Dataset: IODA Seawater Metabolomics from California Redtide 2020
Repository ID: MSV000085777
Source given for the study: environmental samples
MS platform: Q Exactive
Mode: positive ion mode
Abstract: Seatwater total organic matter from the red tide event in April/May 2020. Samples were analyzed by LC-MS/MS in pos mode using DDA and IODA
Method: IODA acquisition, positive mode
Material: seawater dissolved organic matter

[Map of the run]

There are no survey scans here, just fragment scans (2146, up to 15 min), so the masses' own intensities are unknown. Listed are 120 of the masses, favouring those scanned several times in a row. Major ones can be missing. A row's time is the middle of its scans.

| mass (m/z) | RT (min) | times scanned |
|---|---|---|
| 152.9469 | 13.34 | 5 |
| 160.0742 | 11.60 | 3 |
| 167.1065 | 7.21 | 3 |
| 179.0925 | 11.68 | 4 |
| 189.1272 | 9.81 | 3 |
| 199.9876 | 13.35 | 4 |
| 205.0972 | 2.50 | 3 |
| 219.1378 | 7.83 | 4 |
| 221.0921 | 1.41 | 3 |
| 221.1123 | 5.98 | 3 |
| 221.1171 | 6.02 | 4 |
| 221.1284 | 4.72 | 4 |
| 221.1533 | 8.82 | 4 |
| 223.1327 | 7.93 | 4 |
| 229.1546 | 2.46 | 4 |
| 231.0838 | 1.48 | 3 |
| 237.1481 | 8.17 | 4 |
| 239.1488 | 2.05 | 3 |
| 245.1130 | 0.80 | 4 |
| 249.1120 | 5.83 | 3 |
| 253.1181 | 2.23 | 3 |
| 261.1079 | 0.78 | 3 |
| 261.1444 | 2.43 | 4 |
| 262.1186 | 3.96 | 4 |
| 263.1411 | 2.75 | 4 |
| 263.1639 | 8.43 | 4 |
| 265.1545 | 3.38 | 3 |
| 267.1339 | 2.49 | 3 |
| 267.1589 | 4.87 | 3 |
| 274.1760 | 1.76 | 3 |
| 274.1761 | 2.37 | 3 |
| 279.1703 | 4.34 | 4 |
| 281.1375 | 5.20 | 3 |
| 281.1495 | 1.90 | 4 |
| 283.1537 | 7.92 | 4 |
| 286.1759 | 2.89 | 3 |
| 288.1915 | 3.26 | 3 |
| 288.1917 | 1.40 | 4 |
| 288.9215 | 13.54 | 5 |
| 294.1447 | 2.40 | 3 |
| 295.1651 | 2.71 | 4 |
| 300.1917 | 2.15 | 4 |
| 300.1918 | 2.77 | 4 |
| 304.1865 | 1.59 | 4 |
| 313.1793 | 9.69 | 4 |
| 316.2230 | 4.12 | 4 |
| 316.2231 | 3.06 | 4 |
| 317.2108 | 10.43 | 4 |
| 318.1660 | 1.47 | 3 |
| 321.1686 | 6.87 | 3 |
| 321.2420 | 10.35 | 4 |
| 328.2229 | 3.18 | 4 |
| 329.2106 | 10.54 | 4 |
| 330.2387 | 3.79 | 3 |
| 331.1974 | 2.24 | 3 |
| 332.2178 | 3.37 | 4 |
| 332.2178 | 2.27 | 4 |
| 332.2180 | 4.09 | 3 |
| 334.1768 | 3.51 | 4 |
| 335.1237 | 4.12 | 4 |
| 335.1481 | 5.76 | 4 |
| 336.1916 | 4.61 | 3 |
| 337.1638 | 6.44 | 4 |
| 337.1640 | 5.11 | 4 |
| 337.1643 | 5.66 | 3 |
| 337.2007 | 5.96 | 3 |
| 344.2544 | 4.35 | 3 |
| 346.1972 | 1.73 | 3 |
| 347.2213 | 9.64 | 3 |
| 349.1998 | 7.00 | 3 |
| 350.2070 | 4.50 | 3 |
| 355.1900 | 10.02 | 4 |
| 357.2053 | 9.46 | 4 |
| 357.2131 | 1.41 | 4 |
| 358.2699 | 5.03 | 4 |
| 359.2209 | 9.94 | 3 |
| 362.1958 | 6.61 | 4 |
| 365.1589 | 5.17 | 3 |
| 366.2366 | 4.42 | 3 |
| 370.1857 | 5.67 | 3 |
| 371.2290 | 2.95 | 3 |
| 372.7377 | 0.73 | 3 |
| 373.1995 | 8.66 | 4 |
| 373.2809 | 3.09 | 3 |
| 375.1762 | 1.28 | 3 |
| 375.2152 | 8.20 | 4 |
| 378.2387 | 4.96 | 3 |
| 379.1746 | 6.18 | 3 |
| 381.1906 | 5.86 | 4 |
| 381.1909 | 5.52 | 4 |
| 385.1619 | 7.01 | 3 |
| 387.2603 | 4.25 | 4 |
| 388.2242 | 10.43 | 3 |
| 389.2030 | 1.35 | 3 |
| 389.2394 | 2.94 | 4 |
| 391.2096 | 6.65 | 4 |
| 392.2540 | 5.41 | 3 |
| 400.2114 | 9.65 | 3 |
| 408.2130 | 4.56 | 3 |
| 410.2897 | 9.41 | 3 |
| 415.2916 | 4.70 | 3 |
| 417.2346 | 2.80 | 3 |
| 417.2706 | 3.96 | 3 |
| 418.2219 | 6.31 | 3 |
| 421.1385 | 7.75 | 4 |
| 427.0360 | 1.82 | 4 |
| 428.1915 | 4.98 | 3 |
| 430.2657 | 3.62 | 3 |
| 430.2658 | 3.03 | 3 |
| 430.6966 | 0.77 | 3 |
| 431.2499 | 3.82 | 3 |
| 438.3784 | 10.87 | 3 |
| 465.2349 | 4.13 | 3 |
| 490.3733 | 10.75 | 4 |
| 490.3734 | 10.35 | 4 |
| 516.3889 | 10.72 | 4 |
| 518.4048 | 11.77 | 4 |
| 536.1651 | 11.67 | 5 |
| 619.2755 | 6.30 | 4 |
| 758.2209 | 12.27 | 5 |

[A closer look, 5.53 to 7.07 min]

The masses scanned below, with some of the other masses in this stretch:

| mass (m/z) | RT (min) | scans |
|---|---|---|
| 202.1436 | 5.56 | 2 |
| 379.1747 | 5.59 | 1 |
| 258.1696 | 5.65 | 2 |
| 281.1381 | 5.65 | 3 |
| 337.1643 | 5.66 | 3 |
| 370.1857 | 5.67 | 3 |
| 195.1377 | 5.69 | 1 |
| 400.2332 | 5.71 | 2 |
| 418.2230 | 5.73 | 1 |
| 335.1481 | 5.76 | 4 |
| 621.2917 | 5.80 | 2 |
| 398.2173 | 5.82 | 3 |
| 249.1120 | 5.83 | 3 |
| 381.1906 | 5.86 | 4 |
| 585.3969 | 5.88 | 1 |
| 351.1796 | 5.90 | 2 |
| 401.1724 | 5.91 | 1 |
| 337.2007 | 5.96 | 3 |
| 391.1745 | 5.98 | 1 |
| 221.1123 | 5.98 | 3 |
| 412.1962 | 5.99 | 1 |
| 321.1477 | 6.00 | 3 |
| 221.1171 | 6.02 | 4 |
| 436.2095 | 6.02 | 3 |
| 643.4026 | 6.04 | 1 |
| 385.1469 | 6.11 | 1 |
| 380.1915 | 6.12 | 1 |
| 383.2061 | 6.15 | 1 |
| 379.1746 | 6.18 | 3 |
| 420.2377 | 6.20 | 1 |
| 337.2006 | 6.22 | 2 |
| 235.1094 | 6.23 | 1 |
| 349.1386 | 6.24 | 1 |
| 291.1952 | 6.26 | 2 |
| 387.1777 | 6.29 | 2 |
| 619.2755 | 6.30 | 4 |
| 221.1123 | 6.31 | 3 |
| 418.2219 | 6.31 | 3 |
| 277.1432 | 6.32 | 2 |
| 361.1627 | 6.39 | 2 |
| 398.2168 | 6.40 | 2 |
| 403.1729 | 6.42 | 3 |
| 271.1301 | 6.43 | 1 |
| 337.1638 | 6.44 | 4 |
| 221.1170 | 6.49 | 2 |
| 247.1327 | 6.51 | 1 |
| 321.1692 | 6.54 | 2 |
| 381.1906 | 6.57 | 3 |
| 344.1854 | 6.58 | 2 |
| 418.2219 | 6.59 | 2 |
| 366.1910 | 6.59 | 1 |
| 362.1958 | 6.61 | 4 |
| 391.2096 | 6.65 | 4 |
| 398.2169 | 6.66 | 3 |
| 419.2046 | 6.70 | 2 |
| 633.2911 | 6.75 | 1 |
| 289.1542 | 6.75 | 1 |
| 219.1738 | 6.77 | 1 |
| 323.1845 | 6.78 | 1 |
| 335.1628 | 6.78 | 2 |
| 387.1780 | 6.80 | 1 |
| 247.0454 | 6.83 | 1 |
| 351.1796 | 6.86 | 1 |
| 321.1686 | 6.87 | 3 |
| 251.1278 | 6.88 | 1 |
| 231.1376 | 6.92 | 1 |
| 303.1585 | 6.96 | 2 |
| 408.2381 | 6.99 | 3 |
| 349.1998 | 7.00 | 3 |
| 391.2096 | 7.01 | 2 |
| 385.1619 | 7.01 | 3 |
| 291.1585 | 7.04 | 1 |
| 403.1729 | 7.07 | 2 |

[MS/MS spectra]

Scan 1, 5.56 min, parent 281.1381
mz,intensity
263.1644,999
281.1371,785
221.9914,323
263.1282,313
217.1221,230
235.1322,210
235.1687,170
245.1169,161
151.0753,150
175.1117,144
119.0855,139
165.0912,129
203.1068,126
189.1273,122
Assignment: C15H21O5+; most likely C15H20O5 as [M+H]+. No structure assigned.
Peak assignments:
  281.1371 = precursor
  263.1282 = C15H19O4+ loss of H2O
  245.1169 = C15H17O3+ loss of 2 H2O
  235.1322 = C14H19O3+ loss of CH2O2
  217.1221 = C14H17O2+ loss of CH2O2 + H2O
  203.1068 = C13H15O2+ loss of C2H6O3
  189.1273 = C13H17O+ loss of C2H4O4
  175.1117 = C12H15O+
  165.0912 = C10H13O2+
  151.0753 = C9H11O2+
  119.0855 = C9H11+

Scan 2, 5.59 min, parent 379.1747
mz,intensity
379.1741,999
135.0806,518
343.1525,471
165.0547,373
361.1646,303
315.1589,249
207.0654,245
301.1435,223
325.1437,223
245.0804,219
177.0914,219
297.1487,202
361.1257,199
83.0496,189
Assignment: Precursor loses H2O to 361.1646, 3 H2O to 325.1437, CH2O2 + H2O to 315.1589. By mass alone: 135.0806 C9H11O+, 83.0496 C5H7O+. No confident formula. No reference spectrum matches.

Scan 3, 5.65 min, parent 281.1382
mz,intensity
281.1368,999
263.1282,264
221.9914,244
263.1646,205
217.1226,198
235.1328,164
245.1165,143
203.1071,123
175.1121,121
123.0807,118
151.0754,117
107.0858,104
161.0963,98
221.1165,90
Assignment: Precursor loses H2O to 263.1282, 2 H2O to 245.1165, CH2O2 to 235.1328, CH2O2 + H2O to 217.1226. By mass alone: 123.0807 C8H11O+, 107.0858 C8H11+. No confident formula. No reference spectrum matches.

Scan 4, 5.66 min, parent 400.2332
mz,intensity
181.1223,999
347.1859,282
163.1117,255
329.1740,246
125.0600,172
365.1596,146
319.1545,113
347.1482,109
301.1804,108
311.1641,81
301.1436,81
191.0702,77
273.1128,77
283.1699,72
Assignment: C20H34NO7+; most likely C20H30O7 as [M+NH4]+. No structure assigned. This scan alone may not settle the call.
Peak assignments:
  347.1859 = C20H27O5+ loss of 2 H2O + NH3
  329.1740 = C20H25O4+
  319.1545 = C18H23O5+
  311.1641 = C20H23O3+
  301.1804 = C19H25O3+
  301.1436 = C18H21O4+
  283.1699 = C19H23O2+
  191.0702 = C11H11O3+
  181.1223 = C11H17O2+
  163.1117 = C11H15O+
  125.0600 = C7H9O2+

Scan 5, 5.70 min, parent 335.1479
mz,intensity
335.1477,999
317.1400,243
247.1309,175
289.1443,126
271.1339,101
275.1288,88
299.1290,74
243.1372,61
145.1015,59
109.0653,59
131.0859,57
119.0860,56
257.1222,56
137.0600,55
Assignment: Ion formula C18H23O6+; adduct and structure open.
Peak assignments:
  335.1477 = precursor
  299.1290 = C18H19O4+ loss of 2 H2O
  289.1443 = C17H21O4+ loss of CH2O2
  275.1288 = C16H19O4+ loss of C2H4O2
  271.1339 = C17H19O3+ loss of CH2O2 + H2O
  145.1015 = C11H13+
  137.0600 = C8H9O2+
  131.0859 = C10H11+
  119.0860 = C9H11+
  109.0653 = C7H9O+

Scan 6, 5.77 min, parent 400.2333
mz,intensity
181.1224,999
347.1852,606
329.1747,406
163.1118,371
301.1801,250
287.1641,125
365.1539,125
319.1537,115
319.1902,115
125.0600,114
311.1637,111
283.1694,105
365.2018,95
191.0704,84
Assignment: C20H34NO7+; most likely C20H30O7 as [M+NH4]+. No structure assigned.
Peak assignments:
  347.1852 = C20H27O5+ loss of 2 H2O + NH3
  329.1747 = C20H25O4+
  319.1902 = C19H27O4+
  319.1537 = C18H23O5+
  311.1637 = C20H23O3+
  301.1801 = C19H25O3+
  287.1641 = C18H23O3+
  283.1694 = C19H23O2+
  191.0704 = C11H11O3+
  181.1224 = C11H17O2+
  163.1118 = C11H15O+
  125.0600 = C7H9O2+

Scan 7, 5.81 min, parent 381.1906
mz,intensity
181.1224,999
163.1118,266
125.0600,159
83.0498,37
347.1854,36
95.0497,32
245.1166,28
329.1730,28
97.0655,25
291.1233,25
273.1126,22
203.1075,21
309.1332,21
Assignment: Ion formula probably C20H29O7+.
Peak assignments:
  181.1224 = C11H17O2+
  163.1118 = C11H15O+
  125.0600 = C7H9O2+

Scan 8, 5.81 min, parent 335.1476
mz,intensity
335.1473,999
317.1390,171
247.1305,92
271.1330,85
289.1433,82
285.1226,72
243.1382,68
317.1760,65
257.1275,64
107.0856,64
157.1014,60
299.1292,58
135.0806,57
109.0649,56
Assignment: Ion formula C18H23O6+; adduct and structure open.
Peak assignments:
  335.1473 = precursor
  317.1390 = C18H21O5+ loss of H2O
  299.1292 = C18H19O4+ loss of 2 H2O
  289.1433 = C17H21O4+ loss of CH2O2
  271.1330 = C17H19O3+ loss of CH2O2 + H2O
  243.1382 = C16H19O2+ loss of C2H4O4
  157.1014 = C12H13+
  135.0806 = C9H11O+
  109.0649 = C7H9O+
  107.0856 = C8H11+

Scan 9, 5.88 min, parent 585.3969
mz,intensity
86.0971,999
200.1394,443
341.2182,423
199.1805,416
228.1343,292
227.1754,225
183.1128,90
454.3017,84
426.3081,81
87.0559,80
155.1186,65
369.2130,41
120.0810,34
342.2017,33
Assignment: C28H53N6O7+; most likely C28H52N6O7 as [M+H]+. No structure assigned.
Peak assignments:
  454.3017 = C22H40N5O5+
  426.3081 = C21H40N5O4+
  369.2130 = C17H29N4O5+
  341.2182 = C16H29N4O4+
  228.1343 = C10H18N3O3+
  227.1754 = C12H23N2O2+
  200.1394 = C9H18N3O2+
  199.1805 = C11H23N2O+
  183.1128 = C9H15N2O2+
  155.1186 = C8H15N2O+
  87.0559 = C3H7N2O+
  86.0971 = C5H12N+

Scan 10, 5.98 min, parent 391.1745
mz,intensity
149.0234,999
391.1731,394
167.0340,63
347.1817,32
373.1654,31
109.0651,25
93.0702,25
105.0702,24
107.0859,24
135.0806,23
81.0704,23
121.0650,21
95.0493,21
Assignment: Level 4: C21H26O7 | [M+H]+.
Peak assignments:
  391.1731 = precursor
  167.0340 = C8H7O4+
  149.0234 = C8H5O3+

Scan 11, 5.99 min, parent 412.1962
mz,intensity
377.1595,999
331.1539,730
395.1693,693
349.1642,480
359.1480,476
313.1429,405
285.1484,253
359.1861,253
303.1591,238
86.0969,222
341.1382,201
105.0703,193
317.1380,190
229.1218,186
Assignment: Ion formula C20H30NO8+; adduct and structure open.
Peak assignments:
  395.1693 = C20H27O8+ loss of NH3
  377.1595 = C20H25O7+ loss of H2O + NH3
  359.1480 = C20H23O6+ loss of 2 H2O + NH3
  349.1642 = C19H25O6+ loss of CH5NO2
  341.1382 = C20H21O5+
  331.1539 = C19H23O5+
  317.1380 = C18H21O5+
  313.1429 = C19H21O4+
  303.1591 = C18H23O4+
  285.1484 = C18H21O3+
  229.1218 = C15H17O2+
  105.0703 = C8H9+

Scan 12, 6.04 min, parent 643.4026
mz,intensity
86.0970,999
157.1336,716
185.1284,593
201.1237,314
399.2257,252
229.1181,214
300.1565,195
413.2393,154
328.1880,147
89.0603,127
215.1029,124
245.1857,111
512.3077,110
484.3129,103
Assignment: C30H55N6O9+; most likely C30H54N6O9 as [M+H]+. No structure assigned.
Peak assignments:
  512.3077 = C24H42N5O7+
  484.3129 = C23H42N5O6+
  413.2393 = C19H33N4O6+
  328.1880 = C15H26N3O5+
  300.1565 = C13H22N3O5+
  245.1857 = C12H25N2O3+
  229.1181 = C10H17N2O4+
  215.1029 = C9H15N2O4+
  201.1237 = C9H17N2O3+
  185.1284 = C9H17N2O2+
  157.1336 = C8H17N2O+
  89.0603 = C4H9O2+
  86.0970 = C5H12N+

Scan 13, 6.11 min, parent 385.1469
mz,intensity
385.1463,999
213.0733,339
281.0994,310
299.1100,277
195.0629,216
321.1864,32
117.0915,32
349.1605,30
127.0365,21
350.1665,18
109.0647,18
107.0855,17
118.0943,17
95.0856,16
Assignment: C16H26NaO9+; most likely C16H26O9 as [M+Na]+. No structure assigned.
Ranked candidates for C16H26O9 [M+Na]+:
  CC(O)CC(=O)OC(C)CC(=O)OC(C)CC(=O)OC(C)CC(=O)O (46%)
  CCC(O)C(=O)OC(CC)C(=O)OC(CC)C(=O)OC(CC)C(=O)O (4%)
  not listed (50%)
Peak assignments:
  385.1463 = precursor
  299.1100 = C12H20NaO7+ loss of C4H6O2
  281.0994 = C12H18NaO6+
  213.0733 = C8H14NaO5+
  195.0629 = C8H12NaO4+
  127.0365 = C4H8NaO3+
  117.0915 = C6H13O2+
  109.0647 = C7H9O+
  107.0855 = C8H11+
  95.0856 = C7H11+

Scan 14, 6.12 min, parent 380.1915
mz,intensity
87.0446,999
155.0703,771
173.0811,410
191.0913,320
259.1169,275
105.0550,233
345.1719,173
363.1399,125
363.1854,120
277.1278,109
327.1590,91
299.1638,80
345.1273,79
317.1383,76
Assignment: Elutes with scan 13, and the two masses fit one molecule, C16H26O9, as [M+Na]+ there and [M+NH4]+ here. [M+NH4]+ of C16H26O9; best candidate, uncertain: CC(O)CC(=O)OC(C)CC(=O)OC(C)CC(=O)OC(C)CC(=O)O.
Ranked candidates for C16H26O9 [M+NH4]+:
  CC(O)CC(=O)OC(C)CC(=O)OC(C)CC(=O)OC(C)CC(=O)O (69%)
  not listed (31%)
Peak assignments:
  277.1278 = C12H21O7+
  259.1169 = C12H19O6+
  191.0913 = C8H15O5+
  173.0811 = C8H13O4+
  155.0703 = C8H11O3+
  105.0550 = C4H9O3+
  87.0446 = C4H7O2+

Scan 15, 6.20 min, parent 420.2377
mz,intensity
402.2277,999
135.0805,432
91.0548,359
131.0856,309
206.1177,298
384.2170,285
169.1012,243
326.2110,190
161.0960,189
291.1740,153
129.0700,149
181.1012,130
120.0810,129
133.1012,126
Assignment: C23H34NO6+; most likely C23H33NO6 as [M+H]+. No structure assigned.
Peak assignments:
  402.2277 = C23H32NO5+ loss of H2O
  384.2170 = C23H30NO4+ loss of 2 H2O
  326.2110 = C21H28NO2+ loss of C2H6O4
  291.1740 = C21H23O+
  206.1177 = C12H16NO2+
  181.1012 = C14H13+
  169.1012 = C13H13+
  161.0960 = C11H13O+
  135.0805 = C9H11O+
  133.1012 = C10H13+
  131.0856 = C10H11+
  129.0700 = C10H9+
  120.0810 = C8H10N+
  91.0548 = C7H7+

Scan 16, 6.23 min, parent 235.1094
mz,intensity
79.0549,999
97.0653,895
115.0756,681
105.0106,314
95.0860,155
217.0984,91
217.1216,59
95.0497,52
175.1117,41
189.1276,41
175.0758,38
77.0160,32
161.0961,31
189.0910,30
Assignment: Tentative formulas, best first: C10H20O4P+ 0.85. Top candidate: [M+H]+ of C10H19O4P. If C10H20O4P+: fragment formulas: 217.0984 C10H18O3P+, 97.0653 C6H9O+, 95.0860 C7H11+, 95.0497 C6H7O+, 79.0549 C6H7+. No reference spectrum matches.

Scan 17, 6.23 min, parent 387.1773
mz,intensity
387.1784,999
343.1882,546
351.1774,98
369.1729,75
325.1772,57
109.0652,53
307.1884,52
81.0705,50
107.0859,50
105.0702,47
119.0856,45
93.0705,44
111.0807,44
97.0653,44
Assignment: C20H28NaO6+; most likely C20H28O6 as [M+Na]+. No structure assigned.
Peak assignments:
  387.1784 = precursor
  343.1882 = C19H28NaO4+ loss of CO2
  325.1772 = C19H26NaO3+ loss of CH2O3
  119.0856 = C9H11+
  111.0807 = C7H11O+
  109.0652 = C7H9O+
  107.0859 = C8H11+
  105.0702 = C8H9+
  97.0653 = C6H9O+
  93.0705 = C7H9+
  81.0705 = C6H9+

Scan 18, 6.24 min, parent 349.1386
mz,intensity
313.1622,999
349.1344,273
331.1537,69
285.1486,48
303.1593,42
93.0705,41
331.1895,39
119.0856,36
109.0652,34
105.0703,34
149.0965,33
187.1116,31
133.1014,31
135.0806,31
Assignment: Precursor loses HCl to 313.1622. Tentative formulas, best first: C20H26ClOS+ 0.24. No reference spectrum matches.

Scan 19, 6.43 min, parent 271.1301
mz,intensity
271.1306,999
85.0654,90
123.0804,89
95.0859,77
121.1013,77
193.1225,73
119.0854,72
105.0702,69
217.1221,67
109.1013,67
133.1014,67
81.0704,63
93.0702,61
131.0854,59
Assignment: Ion formula probably C15H20NaO3+.
Ranked candidates for C15H20O3 [M+Na]+:
  CC1CC(=O)C23C(C)C(C(=O)O)=CC2(C)CCC13 (20%)
  not listed (80%)
Peak assignments:
  271.1306 = precursor
  217.1221 = C14H17O2+ loss of CH3NaO
  193.1225 = C12H17O2+ loss of C3H3NaO
  133.1014 = C10H13+
  131.0854 = C10H11+
  123.0804 = C8H11O+
  121.1013 = C9H13+
  119.0854 = C9H11+
  109.1013 = C8H13+
  105.0702 = C8H9+
  95.0859 = C7H11+
  93.0702 = C7H9+
  85.0654 = C5H9O+
  81.0704 = C6H9+

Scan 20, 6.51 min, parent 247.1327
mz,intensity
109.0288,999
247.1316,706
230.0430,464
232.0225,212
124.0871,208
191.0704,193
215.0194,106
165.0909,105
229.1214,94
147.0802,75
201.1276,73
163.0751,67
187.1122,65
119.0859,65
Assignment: Ion formula C15H19O3+; adduct and structure open.
Peak assignments:
  247.1316 = precursor
  201.1276 = C14H17O+ loss of CH2O2
  191.0704 = C11H11O3+ loss of C4H8
  187.1122 = C13H15O+ loss of C2H4O2
  165.0909 = C10H13O2+ loss of C5H6O
  163.0751 = C10H11O2+ loss of C5H8O
  147.0802 = C10H11O+
  119.0859 = C9H11+
  109.0288 = C6H5O2+

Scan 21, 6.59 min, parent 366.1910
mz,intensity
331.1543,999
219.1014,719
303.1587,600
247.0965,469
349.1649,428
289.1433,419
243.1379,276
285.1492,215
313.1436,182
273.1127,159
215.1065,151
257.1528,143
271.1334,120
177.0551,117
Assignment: C19H28NO6+; most likely C19H24O6 as [M+NH4]+. No structure assigned.
Ranked candidates for C19H24O6 [M+NH4]+:
  Eremantholide A, CC1=CC2OC(=O)C3(C)C2C(CC2(C)OC1=CC2=O)OC3(O)C(C)C (19%)
  Abyssomicin I, CC1CCC(=O)C2=C3OC4(C)C(C)CC3(OC2=O)C(C=CC1O)C4O (11%)
  Abybetaomicin H, CC1CC(C)C(=O)C2=C3OC4C(C)CC3(OC2=O)C(CCC1=O)C4O (6%)
  Abybetaomicin D, CC1CC(C)C(O)=C2C(=O)OC34CC(C)C5OC23C(CC4C5O)C1=O (5%)
  not listed (59%)
Peak assignments:
  349.1649 = C19H25O6+ loss of NH3
  331.1543 = C19H23O5+ loss of H2O + NH3
  313.1436 = C19H21O4+ loss of 2 H2O + NH3
  303.1587 = C18H23O4+ loss of CH5NO2
  289.1433 = C17H21O4+ loss of C2H7NO2
  285.1492 = C18H21O3+
  273.1127 = C16H17O4+
  271.1334 = C17H19O3+
  257.1528 = C17H21O2+
  247.0965 = C14H15O4+
  243.1379 = C16H19O2+
  219.1014 = C13H15O3+
  215.1065 = C14H15O2+
  177.0551 = C10H9O3+

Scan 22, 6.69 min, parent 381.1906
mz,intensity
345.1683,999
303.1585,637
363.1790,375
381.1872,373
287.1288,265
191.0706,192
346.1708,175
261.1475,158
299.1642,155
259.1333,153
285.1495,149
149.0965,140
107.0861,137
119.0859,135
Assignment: C20H29O7+; most likely C20H28O7 as [M+H]+. No structure assigned.
Peak assignments:
  381.1872 = precursor
  303.1585 = C18H23O4+ loss of C2H6O3
  299.1642 = C19H23O3+
  287.1288 = C17H19O4+
  285.1495 = C18H21O3+
  259.1333 = C16H19O3+
  191.0706 = C11H11O3+
  149.0965 = C10H13O+
  119.0859 = C9H11+
  107.0861 = C8H11+

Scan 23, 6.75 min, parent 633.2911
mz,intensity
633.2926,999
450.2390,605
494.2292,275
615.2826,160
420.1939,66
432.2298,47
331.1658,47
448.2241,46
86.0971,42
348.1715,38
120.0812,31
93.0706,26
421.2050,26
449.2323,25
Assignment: C34H41N4O8+; most likely C34H40N4O8 as [M+H]+. No structure assigned. Class: Tetrapyrroles and derivatives.
Peak assignments:
  633.2926 = precursor
  615.2826 = C34H39N4O7+ loss of H2O
  494.2292 = C27H32N3O6+
  450.2390 = C26H32N3O4+
  448.2241 = C26H30N3O4+
  348.1715 = C21H22N3O2+
  331.1658 = C18H23N2O4+
  120.0812 = C8H10N+
  93.0706 = C7H9+
  86.0971 = C5H12N+

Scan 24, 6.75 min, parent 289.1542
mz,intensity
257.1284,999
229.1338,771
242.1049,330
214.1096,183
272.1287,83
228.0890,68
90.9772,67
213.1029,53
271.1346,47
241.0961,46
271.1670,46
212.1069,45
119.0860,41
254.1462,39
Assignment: C16H21N2O3+; most likely C16H20N2O3 as [M+H]+. No structure assigned.
Ranked candidates for C16H20N2O3 [M+H]+:
  Rollipyrrole, C=CC1=C(C)C(=O)NC1(C=C1NC(=O)C(CC)=C1C)OC (10%)
  CCC1=C(C)C(=O)NC1=Cc1[nH]c(C)c(C(=O)OC)c1C (4%)
  CCC1=C(C)C(=O)NC1=Cc1[nH]cc(CCC(=O)O)c1C (3%)
  not listed (83%)
Peak assignments:
  272.1287 = C16H18NO3+ loss of NH3
  257.1284 = C15H17N2O2+ loss of CH4O
  242.1049 = C14H14N2O2+•
  229.1338 = C14H17N2O+ loss of C2H4O2
  214.1096 = C13H14N2O+•
  213.1029 = C13H13N2O+ loss of C3H8O2
  212.1069 = C14H14NO+ loss of C2H7NO2
  119.0860 = C9H11+

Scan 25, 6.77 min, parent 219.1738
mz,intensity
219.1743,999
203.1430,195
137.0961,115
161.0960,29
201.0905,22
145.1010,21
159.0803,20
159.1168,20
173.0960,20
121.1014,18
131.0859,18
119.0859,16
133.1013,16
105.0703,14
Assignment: Ion formula C15H23O+; adduct and structure open.
Ranked candidates for C15H24O2 [M+H-H2O]+:
  2,6-di-tert-butyl-4-methoxyphenol, COc1cc(C(C)(C)C)c(O)c(C(C)(C)C)c1 (16%)
  3,5-Di-tert-butyl-4-hydroxybenzyl alcohol, CC(C)(C)c1cc(CO)cc(C(C)(C)C)c1O (7%)
  not listed (77%)
Peak assignments:
  219.1743 = precursor
  203.1430 = C14H19O+ loss of CH4
  161.0960 = C11H13O+ loss of C4H10
  159.1168 = C12H15+ loss of C3H8O
  145.1010 = C11H13+ loss of C4H10O
  137.0961 = C9H13O+ loss of C6H10
  133.1013 = C10H13+ loss of C5H10O
  131.0859 = C10H11+ loss of C5H12O
  121.1014 = C9H13+ loss of C6H10O
  119.0859 = C9H11+
  105.0703 = C8H9+

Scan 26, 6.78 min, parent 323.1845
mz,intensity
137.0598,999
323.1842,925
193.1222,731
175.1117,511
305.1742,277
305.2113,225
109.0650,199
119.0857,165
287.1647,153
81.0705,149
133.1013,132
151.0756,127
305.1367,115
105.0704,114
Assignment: Ion formula C18H27O5+; adduct and structure open.
Peak assignments:
  323.1842 = precursor
  305.1742 = C18H25O4+ loss of H2O
  287.1647 = C18H23O3+ loss of 2 H2O
  193.1222 = C12H17O2+
  175.1117 = C12H15O+
  151.0756 = C9H11O2+
  137.0598 = C8H9O2+
  133.1013 = C10H13+
  119.0857 = C9H11+
  109.0650 = C7H9O+
  105.0704 = C8H9+
  81.0705 = C6H9+

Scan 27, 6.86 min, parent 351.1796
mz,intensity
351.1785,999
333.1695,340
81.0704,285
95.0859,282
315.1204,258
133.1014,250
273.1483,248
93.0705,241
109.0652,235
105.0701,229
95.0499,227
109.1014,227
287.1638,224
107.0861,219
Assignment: Ion formula C19H27O6+; adduct and structure open.
Peak assignments:
  351.1785 = precursor
  333.1695 = C19H25O5+ loss of H2O
  287.1638 = C18H23O3+ loss of CH2O2 + H2O
  273.1483 = C17H21O3+ loss of C2H6O3
  133.1014 = C10H13+
  109.1014 = C8H13+
  109.0652 = C7H9O+
  107.0861 = C8H11+
  105.0701 = C8H9+
  95.0859 = C7H11+
  95.0499 = C6H7O+
  93.0705 = C7H9+
  81.0704 = C6H9+

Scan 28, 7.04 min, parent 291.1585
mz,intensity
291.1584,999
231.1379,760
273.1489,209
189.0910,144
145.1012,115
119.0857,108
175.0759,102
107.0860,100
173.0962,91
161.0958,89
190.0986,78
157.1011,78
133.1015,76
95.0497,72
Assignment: Ion formula C17H23O4+; adduct and structure open.
Peak assignments:
  291.1584 = precursor
  273.1489 = C17H21O3+ loss of H2O
  231.1379 = C15H19O2+ loss of C2H4O2
  190.0986 = C12H14O2+•
  189.0910 = C12H13O2+
  175.0759 = C11H11O2+
  173.0962 = C12H13O+
  161.0958 = C11H13O+
  157.1011 = C12H13+
  145.1012 = C11H13+
  133.1015 = C10H13+
  119.0857 = C9H11+
  107.0860 = C8H11+
  95.0497 = C6H7O+

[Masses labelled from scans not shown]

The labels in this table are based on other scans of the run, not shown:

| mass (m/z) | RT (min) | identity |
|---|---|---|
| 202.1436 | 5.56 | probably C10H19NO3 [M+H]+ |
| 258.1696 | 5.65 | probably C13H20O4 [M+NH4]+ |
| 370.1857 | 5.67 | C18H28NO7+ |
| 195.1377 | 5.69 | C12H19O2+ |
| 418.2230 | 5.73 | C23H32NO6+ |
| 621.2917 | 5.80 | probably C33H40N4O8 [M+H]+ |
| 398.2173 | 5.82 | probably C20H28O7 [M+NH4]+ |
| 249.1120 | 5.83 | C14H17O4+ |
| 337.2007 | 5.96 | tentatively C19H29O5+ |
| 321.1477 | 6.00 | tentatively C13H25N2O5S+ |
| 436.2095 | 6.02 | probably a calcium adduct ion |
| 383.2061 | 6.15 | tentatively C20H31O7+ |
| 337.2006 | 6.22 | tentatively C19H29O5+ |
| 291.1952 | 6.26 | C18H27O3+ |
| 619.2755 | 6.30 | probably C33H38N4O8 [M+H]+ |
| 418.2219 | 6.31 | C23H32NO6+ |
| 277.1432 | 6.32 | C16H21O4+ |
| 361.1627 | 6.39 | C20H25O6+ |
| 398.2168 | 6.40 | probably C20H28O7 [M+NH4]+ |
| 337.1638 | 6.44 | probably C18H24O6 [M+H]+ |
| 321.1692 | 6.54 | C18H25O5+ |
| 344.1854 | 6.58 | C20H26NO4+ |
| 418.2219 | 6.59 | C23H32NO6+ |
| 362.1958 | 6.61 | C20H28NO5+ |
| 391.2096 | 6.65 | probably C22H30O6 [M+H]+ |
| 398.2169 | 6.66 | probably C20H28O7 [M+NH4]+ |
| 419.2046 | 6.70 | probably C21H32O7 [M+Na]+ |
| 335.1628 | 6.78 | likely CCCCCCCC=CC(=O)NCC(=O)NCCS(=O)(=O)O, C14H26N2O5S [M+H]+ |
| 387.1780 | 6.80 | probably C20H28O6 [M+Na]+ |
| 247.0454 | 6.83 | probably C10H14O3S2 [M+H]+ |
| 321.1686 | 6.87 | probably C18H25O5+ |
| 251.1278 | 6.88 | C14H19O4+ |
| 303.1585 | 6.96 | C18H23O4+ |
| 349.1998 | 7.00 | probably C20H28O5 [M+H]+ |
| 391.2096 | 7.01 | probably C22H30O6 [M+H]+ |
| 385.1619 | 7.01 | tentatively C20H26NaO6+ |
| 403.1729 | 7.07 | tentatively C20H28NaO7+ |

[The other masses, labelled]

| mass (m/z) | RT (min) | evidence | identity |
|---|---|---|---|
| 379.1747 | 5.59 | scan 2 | unassigned |
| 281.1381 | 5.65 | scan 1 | probably C15H20O5 [M+H]+ |
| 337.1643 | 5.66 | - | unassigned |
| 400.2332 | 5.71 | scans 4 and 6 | probably C20H30O7 [M+NH4]+ |
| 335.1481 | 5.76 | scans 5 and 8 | C18H23O6+ |
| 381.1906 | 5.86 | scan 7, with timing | probably [M+H]+ of the molecule that gives 398.2173 (C20H28O7) |
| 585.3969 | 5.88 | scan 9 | probably C28H52N6O7 [M+H]+ |
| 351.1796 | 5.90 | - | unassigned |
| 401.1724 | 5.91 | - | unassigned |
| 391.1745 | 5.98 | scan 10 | probably C21H26O7 [M+H]+ |
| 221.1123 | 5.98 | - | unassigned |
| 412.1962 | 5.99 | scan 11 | C20H30NO8+ |
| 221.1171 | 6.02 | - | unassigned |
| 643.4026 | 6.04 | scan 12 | probably C30H54N6O9 [M+H]+ |
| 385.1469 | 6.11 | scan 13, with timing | probably [M+Na]+ of the molecule that gives 380.1915 (C16H26O9) |
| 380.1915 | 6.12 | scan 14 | tentatively CC(O)CC(=O)OC(C)CC(=O)OC(C)CC(=O)OC(C)CC(=O)O, C16H26O9 [M+NH4]+ |
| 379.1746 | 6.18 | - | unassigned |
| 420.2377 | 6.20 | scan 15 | probably C23H33NO6 [M+H]+ |
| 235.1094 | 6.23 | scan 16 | unassigned |
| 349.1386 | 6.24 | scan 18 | unassigned |
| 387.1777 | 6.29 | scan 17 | probably C20H28O6 [M+Na]+ |
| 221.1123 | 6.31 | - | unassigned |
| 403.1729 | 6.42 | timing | probably [M+Na]+ of the molecule that gives 398.2168 (C20H28O7) |
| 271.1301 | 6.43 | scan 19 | tentatively C15H20NaO3+ |
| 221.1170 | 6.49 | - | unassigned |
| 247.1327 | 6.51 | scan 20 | C15H19O3+ |
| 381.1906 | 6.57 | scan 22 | probably C20H28O7 [M+H]+ |
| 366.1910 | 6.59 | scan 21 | probably C19H24O6 [M+NH4]+ |
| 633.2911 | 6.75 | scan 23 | probably C34H40N4O8 [M+H]+ |
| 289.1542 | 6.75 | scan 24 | probably C16H20N2O3 [M+H]+ |
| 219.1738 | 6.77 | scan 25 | C15H23O+ |
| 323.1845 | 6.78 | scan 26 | C18H27O5+ |
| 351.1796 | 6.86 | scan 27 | C19H27O6+ |
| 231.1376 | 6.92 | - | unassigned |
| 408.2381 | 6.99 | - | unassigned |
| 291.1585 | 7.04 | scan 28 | C17H23O4+ |

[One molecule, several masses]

- At 5.82 min, 2 masses probably come from one molecule, C20H28O7: 398.2173 [M+NH4]+ and 381.1906 [M+H]+.
- At 6.12 min, 2 masses probably come from one molecule, tentatively CC(O)CC(=O)OC(C)CC(=O)OC(C)CC(=O)OC(C)CC(=O)O (C16H26O9): 380.1915 [M+NH4]+ and 385.1469 [M+Na]+.
- At 6.40 min, 2 masses probably come from one molecule, C20H28O7: 398.2168 [M+NH4]+ and 403.1729 [M+Na]+.